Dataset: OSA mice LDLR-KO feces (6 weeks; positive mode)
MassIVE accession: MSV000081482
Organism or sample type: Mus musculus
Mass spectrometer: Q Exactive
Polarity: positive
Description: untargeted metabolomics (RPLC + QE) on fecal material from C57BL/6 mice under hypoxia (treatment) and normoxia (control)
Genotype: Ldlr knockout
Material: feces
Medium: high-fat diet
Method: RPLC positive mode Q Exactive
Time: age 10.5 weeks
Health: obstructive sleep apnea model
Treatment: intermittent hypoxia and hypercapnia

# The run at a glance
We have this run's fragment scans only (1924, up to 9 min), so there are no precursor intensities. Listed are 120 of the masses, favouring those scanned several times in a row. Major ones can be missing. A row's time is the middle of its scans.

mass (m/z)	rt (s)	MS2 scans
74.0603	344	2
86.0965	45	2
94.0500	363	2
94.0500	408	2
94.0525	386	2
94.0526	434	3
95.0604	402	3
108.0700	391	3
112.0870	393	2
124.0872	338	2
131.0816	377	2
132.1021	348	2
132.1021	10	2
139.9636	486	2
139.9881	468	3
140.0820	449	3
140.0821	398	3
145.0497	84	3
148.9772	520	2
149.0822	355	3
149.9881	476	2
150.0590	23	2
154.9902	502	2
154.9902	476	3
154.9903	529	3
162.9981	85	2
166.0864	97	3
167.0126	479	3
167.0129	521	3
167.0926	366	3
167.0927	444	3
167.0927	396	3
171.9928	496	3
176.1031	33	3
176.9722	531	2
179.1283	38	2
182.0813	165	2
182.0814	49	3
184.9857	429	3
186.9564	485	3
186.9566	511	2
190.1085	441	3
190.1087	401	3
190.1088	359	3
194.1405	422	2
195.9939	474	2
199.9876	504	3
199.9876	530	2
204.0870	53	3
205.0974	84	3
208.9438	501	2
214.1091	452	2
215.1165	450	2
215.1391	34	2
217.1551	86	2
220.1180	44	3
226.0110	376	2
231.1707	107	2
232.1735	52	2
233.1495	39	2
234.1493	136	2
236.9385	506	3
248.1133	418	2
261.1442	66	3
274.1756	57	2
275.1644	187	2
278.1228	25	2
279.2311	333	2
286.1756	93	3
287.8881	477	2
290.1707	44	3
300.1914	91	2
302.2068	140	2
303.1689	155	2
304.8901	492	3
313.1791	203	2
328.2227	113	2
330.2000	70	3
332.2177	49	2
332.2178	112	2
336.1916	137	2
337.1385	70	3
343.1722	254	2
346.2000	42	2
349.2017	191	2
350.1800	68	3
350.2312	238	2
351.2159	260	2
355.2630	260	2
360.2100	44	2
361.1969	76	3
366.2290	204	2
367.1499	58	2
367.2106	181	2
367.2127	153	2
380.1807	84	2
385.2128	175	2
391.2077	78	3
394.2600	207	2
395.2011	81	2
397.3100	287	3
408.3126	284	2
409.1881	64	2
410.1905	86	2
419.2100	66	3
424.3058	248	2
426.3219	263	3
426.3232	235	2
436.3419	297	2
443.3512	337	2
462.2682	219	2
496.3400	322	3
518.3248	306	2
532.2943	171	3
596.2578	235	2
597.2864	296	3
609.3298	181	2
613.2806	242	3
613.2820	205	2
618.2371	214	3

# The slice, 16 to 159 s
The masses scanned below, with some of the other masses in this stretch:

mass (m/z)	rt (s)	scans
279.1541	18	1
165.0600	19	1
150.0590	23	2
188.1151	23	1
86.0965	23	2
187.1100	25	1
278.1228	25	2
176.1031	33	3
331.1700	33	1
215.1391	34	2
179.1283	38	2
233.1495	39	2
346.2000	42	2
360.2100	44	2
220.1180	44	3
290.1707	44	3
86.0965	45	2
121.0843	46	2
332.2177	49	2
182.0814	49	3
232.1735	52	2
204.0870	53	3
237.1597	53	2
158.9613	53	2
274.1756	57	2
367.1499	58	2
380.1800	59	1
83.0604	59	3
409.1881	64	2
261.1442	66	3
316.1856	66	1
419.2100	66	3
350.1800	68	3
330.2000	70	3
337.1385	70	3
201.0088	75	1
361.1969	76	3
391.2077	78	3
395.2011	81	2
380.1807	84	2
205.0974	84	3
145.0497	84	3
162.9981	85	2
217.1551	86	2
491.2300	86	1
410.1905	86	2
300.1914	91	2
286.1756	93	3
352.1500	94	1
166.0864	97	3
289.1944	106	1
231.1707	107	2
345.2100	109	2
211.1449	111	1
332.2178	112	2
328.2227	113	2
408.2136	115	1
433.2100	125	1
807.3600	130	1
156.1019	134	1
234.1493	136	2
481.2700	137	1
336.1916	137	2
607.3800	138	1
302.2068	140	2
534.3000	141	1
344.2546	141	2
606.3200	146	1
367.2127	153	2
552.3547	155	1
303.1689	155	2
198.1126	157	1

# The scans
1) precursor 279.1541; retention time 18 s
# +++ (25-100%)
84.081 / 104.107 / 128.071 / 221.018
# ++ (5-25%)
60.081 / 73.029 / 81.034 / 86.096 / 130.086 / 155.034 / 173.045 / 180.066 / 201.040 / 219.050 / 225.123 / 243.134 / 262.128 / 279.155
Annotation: Tentative composition C11H23N2O6+. This scan alone may not settle the call.
Assigned peaks: m/z 60.081 C3H10N+ | m/z 73.029 C3H5O2+ | m/z 81.034 C5H5O+ | m/z 84.081 C5H10N+ | m/z 86.096 C5H12N+ | m/z 104.107 C5H14NO+ | m/z 128.071 C6H10NO2+ | m/z 130.086 C6H12NO2+ | m/z 180.066 C9H10NO3+ | m/z 225.123 C11H17N2O3+ loss of 3 H2O | m/z 243.134 C11H19N2O4+ loss of 2 H2O | m/z 262.128 C11H20NO6+ loss of NH3 | m/z 279.155 C11H23N2O6+ precursor

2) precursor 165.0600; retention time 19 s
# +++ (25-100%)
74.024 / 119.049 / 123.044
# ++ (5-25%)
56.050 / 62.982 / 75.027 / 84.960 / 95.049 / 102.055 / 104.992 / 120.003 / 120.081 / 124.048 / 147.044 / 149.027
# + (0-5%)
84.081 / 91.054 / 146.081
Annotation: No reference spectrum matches. No formula scored well. Neutral losses: C2H7N to 120.003. Fragments with one fitting formula: 120.081 C8H10N+.

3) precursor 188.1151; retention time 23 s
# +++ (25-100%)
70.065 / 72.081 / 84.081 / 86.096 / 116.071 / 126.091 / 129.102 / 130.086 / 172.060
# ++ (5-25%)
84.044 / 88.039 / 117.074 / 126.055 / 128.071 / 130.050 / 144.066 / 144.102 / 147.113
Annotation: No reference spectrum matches. No formula scored well. Fragments with one fitting formula: 144.066 C6H10NO3+, 130.050 C5H8NO3+, 116.071 C5H10NO2+, 86.096 C5H12N+, 84.081 C5H10N+, 72.081 C4H10N+, 70.065 C4H8N+.

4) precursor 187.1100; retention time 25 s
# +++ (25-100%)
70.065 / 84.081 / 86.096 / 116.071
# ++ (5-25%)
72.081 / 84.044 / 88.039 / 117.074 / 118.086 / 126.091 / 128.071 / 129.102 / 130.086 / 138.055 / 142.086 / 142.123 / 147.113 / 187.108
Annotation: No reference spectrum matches. No formula scored well.

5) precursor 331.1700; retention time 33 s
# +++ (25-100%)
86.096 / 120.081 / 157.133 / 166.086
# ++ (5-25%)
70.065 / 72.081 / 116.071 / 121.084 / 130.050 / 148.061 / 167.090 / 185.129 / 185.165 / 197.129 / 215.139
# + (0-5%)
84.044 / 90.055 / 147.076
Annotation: The ion at 166.086 would be the monomer if this is a proton-bound dimer. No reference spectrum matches. No formula scored well. Fragments with one fitting formula: 130.050 C5H8NO3+, 120.081 C8H10N+, 116.071 C5H10NO2+, 86.096 C5H12N+, 72.081 C4H10N+, 70.065 C4H8N+.

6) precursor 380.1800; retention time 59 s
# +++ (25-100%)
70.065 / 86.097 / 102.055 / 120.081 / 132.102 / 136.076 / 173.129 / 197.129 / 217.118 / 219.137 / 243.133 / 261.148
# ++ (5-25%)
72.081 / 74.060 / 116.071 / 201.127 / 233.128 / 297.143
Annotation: Tentatively Tyr-Thr-Pro, CC(O)C(NC(=O)C(N)Cc1ccc(O)cc1)C(=O)N1CCCC1C(=O)O or a related isomer (C18H25N3O6, [M+H]+). Class: Carboxylic acids and derivatives. This scan alone may not settle the call.
Assigned peaks: m/z 70.065 C4H8N+ | m/z 72.081 C4H10N+ | m/z 74.060 C3H8NO+ | m/z 86.097 C5H12N+ | m/z 102.055 C4H8NO2+ | m/z 116.071 C5H10NO2+ | m/z 120.081 C8H10N+ | m/z 132.102 C6H14NO2+ | m/z 136.076 C8H10NO+ | m/z 173.129 C8H17N2O2+ | m/z 197.129 C10H17N2O2+ | m/z 201.127 C14H17O+ | m/z 217.118 C9H17N2O4+ | m/z 219.137 C14H19O2+ | m/z 233.128 C13H17N2O2+ | m/z 243.133 C11H19N2O4+ | m/z 261.148 C16H21O3+ | m/z 297.143 C14H21N2O5+ loss of C4H5NO

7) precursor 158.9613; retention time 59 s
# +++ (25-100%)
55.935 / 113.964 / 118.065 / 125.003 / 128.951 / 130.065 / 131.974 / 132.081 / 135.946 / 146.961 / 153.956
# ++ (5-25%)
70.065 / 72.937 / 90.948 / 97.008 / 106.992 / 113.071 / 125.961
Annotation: Reads as salt cluster ion.

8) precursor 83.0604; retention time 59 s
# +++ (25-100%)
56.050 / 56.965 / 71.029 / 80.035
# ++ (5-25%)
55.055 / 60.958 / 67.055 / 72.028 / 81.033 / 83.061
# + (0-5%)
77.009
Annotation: Tentative composition C4H7N2+. This scan alone may not settle the call. Much of the strong signal is not assigned to this ion.

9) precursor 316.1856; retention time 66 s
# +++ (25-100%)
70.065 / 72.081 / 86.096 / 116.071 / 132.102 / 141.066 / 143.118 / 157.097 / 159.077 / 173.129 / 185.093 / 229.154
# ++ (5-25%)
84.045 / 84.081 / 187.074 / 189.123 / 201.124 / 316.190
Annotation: Tentatively Ser-Leu-Pro, CC(C)CC(NC(=O)C(N)CO)C(=O)N1CCCC1C(=O)O or a related isomer (C14H25N3O5, [M+H]+). Class: Carboxylic acids and derivatives.
Assigned peaks: m/z 70.065 C4H8N+ | m/z 72.081 C4H10N+ | m/z 84.045 C4H6NO+ | m/z 84.081 C5H10N+ | m/z 86.096 C5H12N+ | m/z 116.071 C5H10NO2+ | m/z 132.102 C6H14NO2+ | m/z 141.066 C6H9N2O2+ | m/z 143.118 C7H15N2O+ | m/z 157.097 C7H13N2O2+ | m/z 159.077 C6H11N2O3+ | m/z 173.129 C8H17N2O2+ | m/z 185.093 C8H13N2O3+ | m/z 189.123 C8H17N2O3+ | m/z 201.124 C9H17N2O3+ | m/z 229.154 C11H21N2O3+ loss of C3H5NO2 | m/z 316.190 C14H26N3O5+ precursor
Possible structures for C14H25N3O5 [M+H]+ (probability): 0.08 Ser-Leu-Pro, CC(C)CC(NC(=O)C(N)CO)C(=O)N1CCCC1C(=O)O | 0.04 Ser-Ile-Pro, CCC(C)C(NC(=O)C(N)CO)C(=O)N1CCCC1C(=O)O | 0.88 other

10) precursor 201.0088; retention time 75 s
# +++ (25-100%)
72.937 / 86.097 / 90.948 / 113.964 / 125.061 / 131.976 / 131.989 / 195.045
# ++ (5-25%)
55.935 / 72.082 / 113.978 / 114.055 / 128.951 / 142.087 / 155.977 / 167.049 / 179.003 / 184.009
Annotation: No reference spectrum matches. No formula scored well.

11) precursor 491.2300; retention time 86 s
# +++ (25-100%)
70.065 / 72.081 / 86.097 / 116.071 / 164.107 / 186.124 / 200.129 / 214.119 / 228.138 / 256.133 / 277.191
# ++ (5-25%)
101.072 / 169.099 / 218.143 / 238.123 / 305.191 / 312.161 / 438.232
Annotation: Tentative composition C19H35N6O7S+. This spectrum alone may not be enough to confirm it.
Assigned peaks: m/z 70.065 C4H8N+ | m/z 72.081 C4H10N+ | m/z 86.097 C5H12N+ | m/z 101.072 C4H9N2O+ | m/z 116.071 C5H10NO2+ | m/z 164.107 C10H14NO+ | m/z 186.124 C8H16N3O2+ | m/z 200.129 C10H18NO3+ | m/z 214.119 C9H16N3O3+ | m/z 218.143 C8H20N5S+ | m/z 228.138 C15H18NO+ | m/z 277.191 C16H25N2O2+ | m/z 305.191 C14H29N2O3S+
Possible structures for C19H34N6O7S [M+H]+ (probability): 0.07 CSCCC(NC(=O)CNC(=O)C(N)C(C)C)C(=O)NCC(=O)NC(CCC(N)=O)C(=O)O | 0.04 CSCCC(NC(=O)C(NC(=O)CN)C(C)C)C(=O)NCC(=O)NC(CCC(N)=O)C(=O)O (in silico) | 0.89 other

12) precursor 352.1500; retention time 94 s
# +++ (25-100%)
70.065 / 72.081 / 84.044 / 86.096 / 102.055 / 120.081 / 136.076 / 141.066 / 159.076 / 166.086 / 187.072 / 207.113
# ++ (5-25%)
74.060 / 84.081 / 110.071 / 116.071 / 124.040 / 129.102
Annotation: Tentatively Ala-Asp-Phe, CC(N)C(=O)NC(CC(=O)O)C(=O)NC(Cc1ccccc1)C(=O)O or a related isomer (C16H21N3O6, [M+H]+).
Assigned peaks: m/z 70.065 C4H8N+ | m/z 72.081 C4H10N+ | m/z 74.060 C3H8NO+ | m/z 84.044 C4H6NO+ | m/z 84.081 C5H10N+ | m/z 86.096 C5H12N+ | m/z 102.055 C4H8NO2+ | m/z 110.071 C5H8N3+ | m/z 116.071 C5H10NO2+ | m/z 120.081 C8H10N+ | m/z 124.040 C6H6NO2+ | m/z 129.102 C6H13N2O+ | m/z 136.076 C8H10NO+ | m/z 141.066 C6H9N2O2+ | m/z 159.076 C6H11N2O3+ | m/z 166.086 C9H12NO2+ | m/z 187.072 C7H11N2O4+ | m/z 207.113 C11H15N2O2+

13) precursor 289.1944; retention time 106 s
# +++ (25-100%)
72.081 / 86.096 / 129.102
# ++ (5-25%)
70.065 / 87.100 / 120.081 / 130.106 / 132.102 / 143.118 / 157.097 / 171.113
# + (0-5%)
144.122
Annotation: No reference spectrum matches. Candidate ion formulas, none certain: C14H29N2O2S+, score 0.37. Fragments with one fitting formula: 86.096 C5H12N+, 72.081 C4H10N+, 70.065 C4H8N+.

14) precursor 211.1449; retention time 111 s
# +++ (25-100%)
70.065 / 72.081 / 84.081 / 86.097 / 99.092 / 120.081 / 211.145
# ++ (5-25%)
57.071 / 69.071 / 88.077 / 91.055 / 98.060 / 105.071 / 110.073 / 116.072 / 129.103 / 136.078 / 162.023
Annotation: Ion C11H19N2O2+, likely [M+H]+ of C11H18N2O2; structure open.
Assigned peaks: m/z 57.071 C4H9+ | m/z 69.071 C5H9+ | m/z 70.065 C4H8N+ | m/z 72.081 C4H10N+ | m/z 84.081 C5H10N+ | m/z 86.097 C5H12N+ | m/z 88.077 C4H10NO+ | m/z 91.055 C7H7+ | m/z 98.060 C5H8NO+ | m/z 99.092 C5H11N2+ | m/z 105.071 C8H9+ | m/z 120.081 C8H10N+ loss of C3H9NO2 | m/z 129.103 C6H13N2O+ loss of C5H6O | m/z 211.145 C11H19N2O2+ precursor

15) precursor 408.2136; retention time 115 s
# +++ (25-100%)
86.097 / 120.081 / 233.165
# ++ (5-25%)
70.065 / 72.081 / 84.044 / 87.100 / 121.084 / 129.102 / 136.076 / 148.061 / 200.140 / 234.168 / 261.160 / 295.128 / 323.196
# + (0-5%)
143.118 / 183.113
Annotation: Ion C20H30N3O6+, likely [M+H]+ of C20H29N3O6; structure open.
Assigned peaks: m/z 70.065 C4H8N+ | m/z 72.081 C4H10N+ | m/z 84.044 C4H6NO+ | m/z 86.097 C5H12N+ | m/z 120.081 C8H10N+ | m/z 129.102 C6H13N2O+ | m/z 136.076 C8H10NO+ | m/z 143.118 C7H15N2O+ | m/z 148.061 C5H10NO4+ | m/z 183.113 C9H15N2O2+ | m/z 200.140 C9H18N3O2+ | m/z 233.165 C14H21N2O+ | m/z 261.160 C15H21N2O2+ | m/z 295.128 C14H19N2O5+ | m/z 323.196 C17H27N2O4+ loss of C3H3NO2
Possible structures for C20H29N3O6 [M+H]+ (probability): 0.17 Ile-Phe-Glu, CCC(C)C(N)C(=O)NC(Cc1ccccc1)C(=O)NC(CCC(=O)O)C(=O)O | 0.12 Leu-Phe-Glu, CC(C)CC(N)C(=O)NC(Cc1ccccc1)C(=O)NC(CCC(=O)O)C(=O)O | 0.71 other

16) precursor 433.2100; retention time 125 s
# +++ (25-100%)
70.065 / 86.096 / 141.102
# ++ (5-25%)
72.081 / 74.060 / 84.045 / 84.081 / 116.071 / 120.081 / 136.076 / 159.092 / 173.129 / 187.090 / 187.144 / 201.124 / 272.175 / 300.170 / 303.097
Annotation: Tentatively CCC(C)C(N)C(=O)NC(Cc1c[nH]c2ccccc12)C(=O)NC(CC(=O)O)C(=O)O or a related isomer (C21H28N4O6, [M+H]+).
Assigned peaks: m/z 70.065 C4H8N+ | m/z 72.081 C4H10N+ | m/z 74.060 C3H8NO+ | m/z 84.045 C4H6NO+ | m/z 84.081 C5H10N+ | m/z 86.096 C5H12N+ | m/z 116.071 C5H10NO2+ | m/z 120.081 C8H10N+ | m/z 136.076 C8H10NO+ | m/z 141.102 C7H13N2O+ | m/z 159.092 C10H11N2+ | m/z 173.129 C8H17N2O2+ | m/z 187.144 C9H19N2O2+ | m/z 201.124 C9H17N2O3+ | m/z 272.175 C16H22N3O+ | m/z 300.170 C17H22N3O2+ | m/z 303.097 C15H15N2O5+
Possible structures for C21H28N4O6 [M+H]+ (probability): 0.34 CCC(C)C(N)C(=O)NC(Cc1c[nH]c2ccccc12)C(=O)NC(CC(=O)O)C(=O)O | 0.17 CC(C)CC(N)C(=O)NC(Cc1c[nH]c2ccccc12)C(=O)NC(CC(=O)O)C(=O)O | 0.49 other

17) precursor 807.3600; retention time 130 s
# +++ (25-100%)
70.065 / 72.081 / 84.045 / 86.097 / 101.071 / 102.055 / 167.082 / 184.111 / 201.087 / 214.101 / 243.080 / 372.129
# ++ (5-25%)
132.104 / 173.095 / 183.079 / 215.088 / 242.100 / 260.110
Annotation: Ion C32H55N8O14S+, likely [M+H]+ of C32H54N8O14S; structure open.
Assigned peaks: m/z 70.065 C4H8N+ | m/z 72.081 C4H10N+ | m/z 84.045 C4H6NO+ | m/z 86.097 C5H12N+ | m/z 101.071 C4H9N2O+ | m/z 102.055 C4H8NO2+ | m/z 173.095 C10H11N3+• | m/z 184.111 C13H14N+ | m/z 214.101 C9H16N3OS+

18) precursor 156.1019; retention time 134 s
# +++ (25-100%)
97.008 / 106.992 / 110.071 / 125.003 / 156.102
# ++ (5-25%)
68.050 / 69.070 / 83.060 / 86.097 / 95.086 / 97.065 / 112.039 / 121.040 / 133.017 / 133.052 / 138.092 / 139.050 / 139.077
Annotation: The ion is C8H14NO2+. This scan alone may not settle the call.

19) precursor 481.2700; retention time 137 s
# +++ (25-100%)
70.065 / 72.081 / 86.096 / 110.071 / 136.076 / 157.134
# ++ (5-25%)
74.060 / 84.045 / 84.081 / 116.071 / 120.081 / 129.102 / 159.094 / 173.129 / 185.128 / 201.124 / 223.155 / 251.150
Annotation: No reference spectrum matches. Candidate ion formulas, none certain: C28H37N2O5+, score 0.37. Fragments with one fitting formula: 120.081 C8H10N+, 116.071 C5H10NO2+, 86.096 C5H12N+, 84.081 C5H10N+, 84.045 C4H6NO+, 74.060 C3H8NO+, 72.081 C4H10N+, 70.065 C4H8N+.

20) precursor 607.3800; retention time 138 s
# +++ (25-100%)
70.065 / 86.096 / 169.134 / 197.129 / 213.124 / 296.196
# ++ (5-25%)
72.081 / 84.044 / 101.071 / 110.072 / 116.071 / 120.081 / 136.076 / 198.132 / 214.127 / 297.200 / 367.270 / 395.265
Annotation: Tentatively CC(C)C(NC(=O)C1CCCN1)C(=O)NC(C(=O)NC(C(=O)N1CCCC1C(=O)N1CCCC1C(=O)O)C(C)C)C(C)C or a related isomer (C30H50N6O7, [M+H]+).
Assigned peaks: m/z 70.065 C4H8N+ | m/z 72.081 C4H10N+ | m/z 84.044 C4H6NO+ | m/z 86.096 C5H12N+ | m/z 101.071 C4H9N2O+ | m/z 110.072 C5H8N3+ | m/z 116.071 C5H10NO2+ | m/z 120.081 C8H10N+ | m/z 136.076 C8H10NO+ | m/z 169.134 C9H17N2O+ | m/z 197.129 C10H17N2O2+ | m/z 213.124 C10H17N2O3+ | m/z 296.196 C15H26N3O3+ | m/z 395.265 C20H35N4O4+

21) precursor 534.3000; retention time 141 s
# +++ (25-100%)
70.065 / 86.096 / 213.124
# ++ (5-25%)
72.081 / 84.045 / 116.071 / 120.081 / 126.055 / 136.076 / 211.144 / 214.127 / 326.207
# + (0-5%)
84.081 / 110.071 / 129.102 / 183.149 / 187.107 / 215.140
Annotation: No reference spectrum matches. No formula scored well. Fragments with one fitting formula: 120.081 C8H10N+, 116.071 C5H10NO2+, 86.096 C5H12N+, 84.045 C4H6NO+, 72.081 C4H10N+, 70.065 C4H8N+.

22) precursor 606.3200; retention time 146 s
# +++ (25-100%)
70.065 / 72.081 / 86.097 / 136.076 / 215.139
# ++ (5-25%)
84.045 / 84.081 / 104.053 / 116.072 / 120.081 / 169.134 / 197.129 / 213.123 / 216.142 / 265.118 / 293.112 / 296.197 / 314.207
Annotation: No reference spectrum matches. No formula scored well. Fragments with one fitting formula: 120.081 C8H10N+, 86.097 C5H12N+, 84.081 C5H10N+, 84.045 C4H6NO+, 72.081 C4H10N+, 70.065 C4H8N+.

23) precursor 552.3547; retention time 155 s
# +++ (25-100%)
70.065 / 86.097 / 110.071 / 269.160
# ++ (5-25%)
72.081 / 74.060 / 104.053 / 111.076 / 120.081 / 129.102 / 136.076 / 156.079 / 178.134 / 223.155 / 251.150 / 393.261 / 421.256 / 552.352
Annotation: Tentative composition C26H46N7O6+.
Assigned peaks: m/z 70.065 C4H8N+ | m/z 72.081 C4H10N+ | m/z 74.060 C3H8NO+ | m/z 86.097 C5H12N+ | m/z 110.071 C5H8N3+ | m/z 120.081 C8H10N+ | m/z 129.102 C6H13N2O+ | m/z 136.076 C8H10NO+ | m/z 178.134 C10H16N3+ | m/z 269.160 C12H21N4O3+ | m/z 421.256 C20H33N6O4+ | m/z 552.352 C26H46N7O6+ precursor

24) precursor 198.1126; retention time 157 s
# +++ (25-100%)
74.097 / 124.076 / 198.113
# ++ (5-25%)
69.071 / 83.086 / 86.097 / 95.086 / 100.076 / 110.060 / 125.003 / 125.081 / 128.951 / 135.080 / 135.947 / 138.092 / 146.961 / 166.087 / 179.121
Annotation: Ion C10H16NO3+, likely [M+H]+ of C10H15NO3; structure open.
Assigned peaks: m/z 69.071 C5H9+ | m/z 74.097 C4H12N+ | m/z 83.086 C6H11+ | m/z 86.097 C5H12N+ | m/z 95.086 C7H11+ | m/z 100.076 C5H10NO+ loss of C5H6O2 | m/z 110.060 C6H8NO+ loss of C4H8O2 | m/z 124.076 C7H10NO+ loss of C3H6O2 | m/z 135.080 C9H11O+ loss of CH5NO2 | m/z 138.092 C8H12NO+ loss of C2H4O2 | m/z 166.087 C9H12NO2+ loss of CH4O | m/z 198.113 C10H16NO3+ precursor
Possible structures for C10H15NO3 [M+H]+ (probability): 0.07 2-Carbomethoxytropinone, COC(=O)C1C(=O)CC2CCC1N2C | 0.03 (4-ethyl-1-methyl-5-oxo-2H-pyrrol-2-yl) propanoate, CCC(=O)OC1C=C(CC)C(=O)N1C | 0.90 other

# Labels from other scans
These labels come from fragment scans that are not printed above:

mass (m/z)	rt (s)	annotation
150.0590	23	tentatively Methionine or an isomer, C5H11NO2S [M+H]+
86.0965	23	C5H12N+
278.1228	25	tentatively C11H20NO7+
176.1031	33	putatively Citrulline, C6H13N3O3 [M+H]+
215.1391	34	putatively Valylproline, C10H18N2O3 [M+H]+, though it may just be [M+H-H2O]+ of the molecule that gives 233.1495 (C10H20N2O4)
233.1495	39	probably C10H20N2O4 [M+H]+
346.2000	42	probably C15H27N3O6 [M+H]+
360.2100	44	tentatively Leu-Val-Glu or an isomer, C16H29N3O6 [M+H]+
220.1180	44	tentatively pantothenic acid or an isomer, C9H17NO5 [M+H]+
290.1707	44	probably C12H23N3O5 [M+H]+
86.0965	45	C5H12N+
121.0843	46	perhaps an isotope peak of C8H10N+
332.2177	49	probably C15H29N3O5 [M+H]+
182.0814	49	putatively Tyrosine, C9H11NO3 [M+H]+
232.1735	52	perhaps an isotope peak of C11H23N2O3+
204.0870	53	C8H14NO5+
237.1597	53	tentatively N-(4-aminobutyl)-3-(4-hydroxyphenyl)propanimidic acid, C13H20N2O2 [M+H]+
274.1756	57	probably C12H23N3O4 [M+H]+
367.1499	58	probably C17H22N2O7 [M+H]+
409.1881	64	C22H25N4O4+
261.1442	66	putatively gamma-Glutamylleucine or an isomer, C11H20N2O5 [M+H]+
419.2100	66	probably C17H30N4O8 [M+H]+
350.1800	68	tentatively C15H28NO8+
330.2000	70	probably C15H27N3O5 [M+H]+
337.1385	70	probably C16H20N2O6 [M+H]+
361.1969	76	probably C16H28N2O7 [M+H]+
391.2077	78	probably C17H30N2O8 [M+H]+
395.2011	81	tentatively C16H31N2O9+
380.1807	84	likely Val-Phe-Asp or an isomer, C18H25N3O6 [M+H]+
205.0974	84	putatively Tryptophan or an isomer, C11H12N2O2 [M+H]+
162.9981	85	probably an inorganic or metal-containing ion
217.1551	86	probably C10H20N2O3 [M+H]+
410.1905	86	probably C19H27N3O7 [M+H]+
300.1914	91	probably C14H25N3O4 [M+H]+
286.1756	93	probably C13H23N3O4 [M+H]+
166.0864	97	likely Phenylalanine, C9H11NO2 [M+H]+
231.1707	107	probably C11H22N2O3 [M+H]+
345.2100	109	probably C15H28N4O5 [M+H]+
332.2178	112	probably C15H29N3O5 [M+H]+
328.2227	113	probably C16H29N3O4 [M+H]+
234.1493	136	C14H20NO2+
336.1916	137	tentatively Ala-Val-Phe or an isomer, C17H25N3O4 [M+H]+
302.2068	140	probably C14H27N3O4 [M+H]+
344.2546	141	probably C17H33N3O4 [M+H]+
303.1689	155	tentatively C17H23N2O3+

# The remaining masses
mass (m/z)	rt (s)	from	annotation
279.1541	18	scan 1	tentatively C11H23N2O6+
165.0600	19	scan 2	no label
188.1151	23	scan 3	no label
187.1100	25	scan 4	no label
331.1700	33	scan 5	no label
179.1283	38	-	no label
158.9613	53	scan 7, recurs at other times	probably a salt cluster ion (perhaps background, or a peak's tail)
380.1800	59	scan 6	tentatively Tyr-Thr-Pro or an isomer, C18H25N3O6 [M+H]+
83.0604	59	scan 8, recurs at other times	tentatively C4H7N2+ (the spectrum may be mixed) (perhaps background, or a peak's tail)
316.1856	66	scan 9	tentatively Ser-Leu-Pro or an isomer, C14H25N3O5 [M+H]+
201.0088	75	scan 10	no label
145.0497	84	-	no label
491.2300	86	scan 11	tentatively C19H35N6O7S+
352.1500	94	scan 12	tentatively Ala-Asp-Phe or an isomer, C16H21N3O6 [M+H]+
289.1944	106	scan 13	no label
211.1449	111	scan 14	probably C11H18N2O2 [M+H]+
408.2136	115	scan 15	probably C20H29N3O6 [M+H]+
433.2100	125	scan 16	tentatively CCC(C)C(N)C(=O)NC(Cc1c[nH]c2ccccc12)C(=O)NC(CC(=O)O)C(=O)O or an isomer, C21H28N4O6 [M+H]+
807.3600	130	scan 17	probably C32H54N8O14S [M+H]+
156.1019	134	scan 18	probably C8H14NO2+
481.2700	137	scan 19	no label
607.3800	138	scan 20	tentatively CC(C)C(NC(=O)C1CCCN1)C(=O)NC(C(=O)NC(C(=O)N1CCCC1C(=O)N1CCCC1C(=O)O)C(C)C)C(C)C or an isomer, C30H50N6O7 [M+H]+
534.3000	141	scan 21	no label
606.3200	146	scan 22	no label
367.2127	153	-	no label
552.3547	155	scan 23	tentatively C26H46N7O6+
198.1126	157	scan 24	probably C10H15NO3 [M+H]+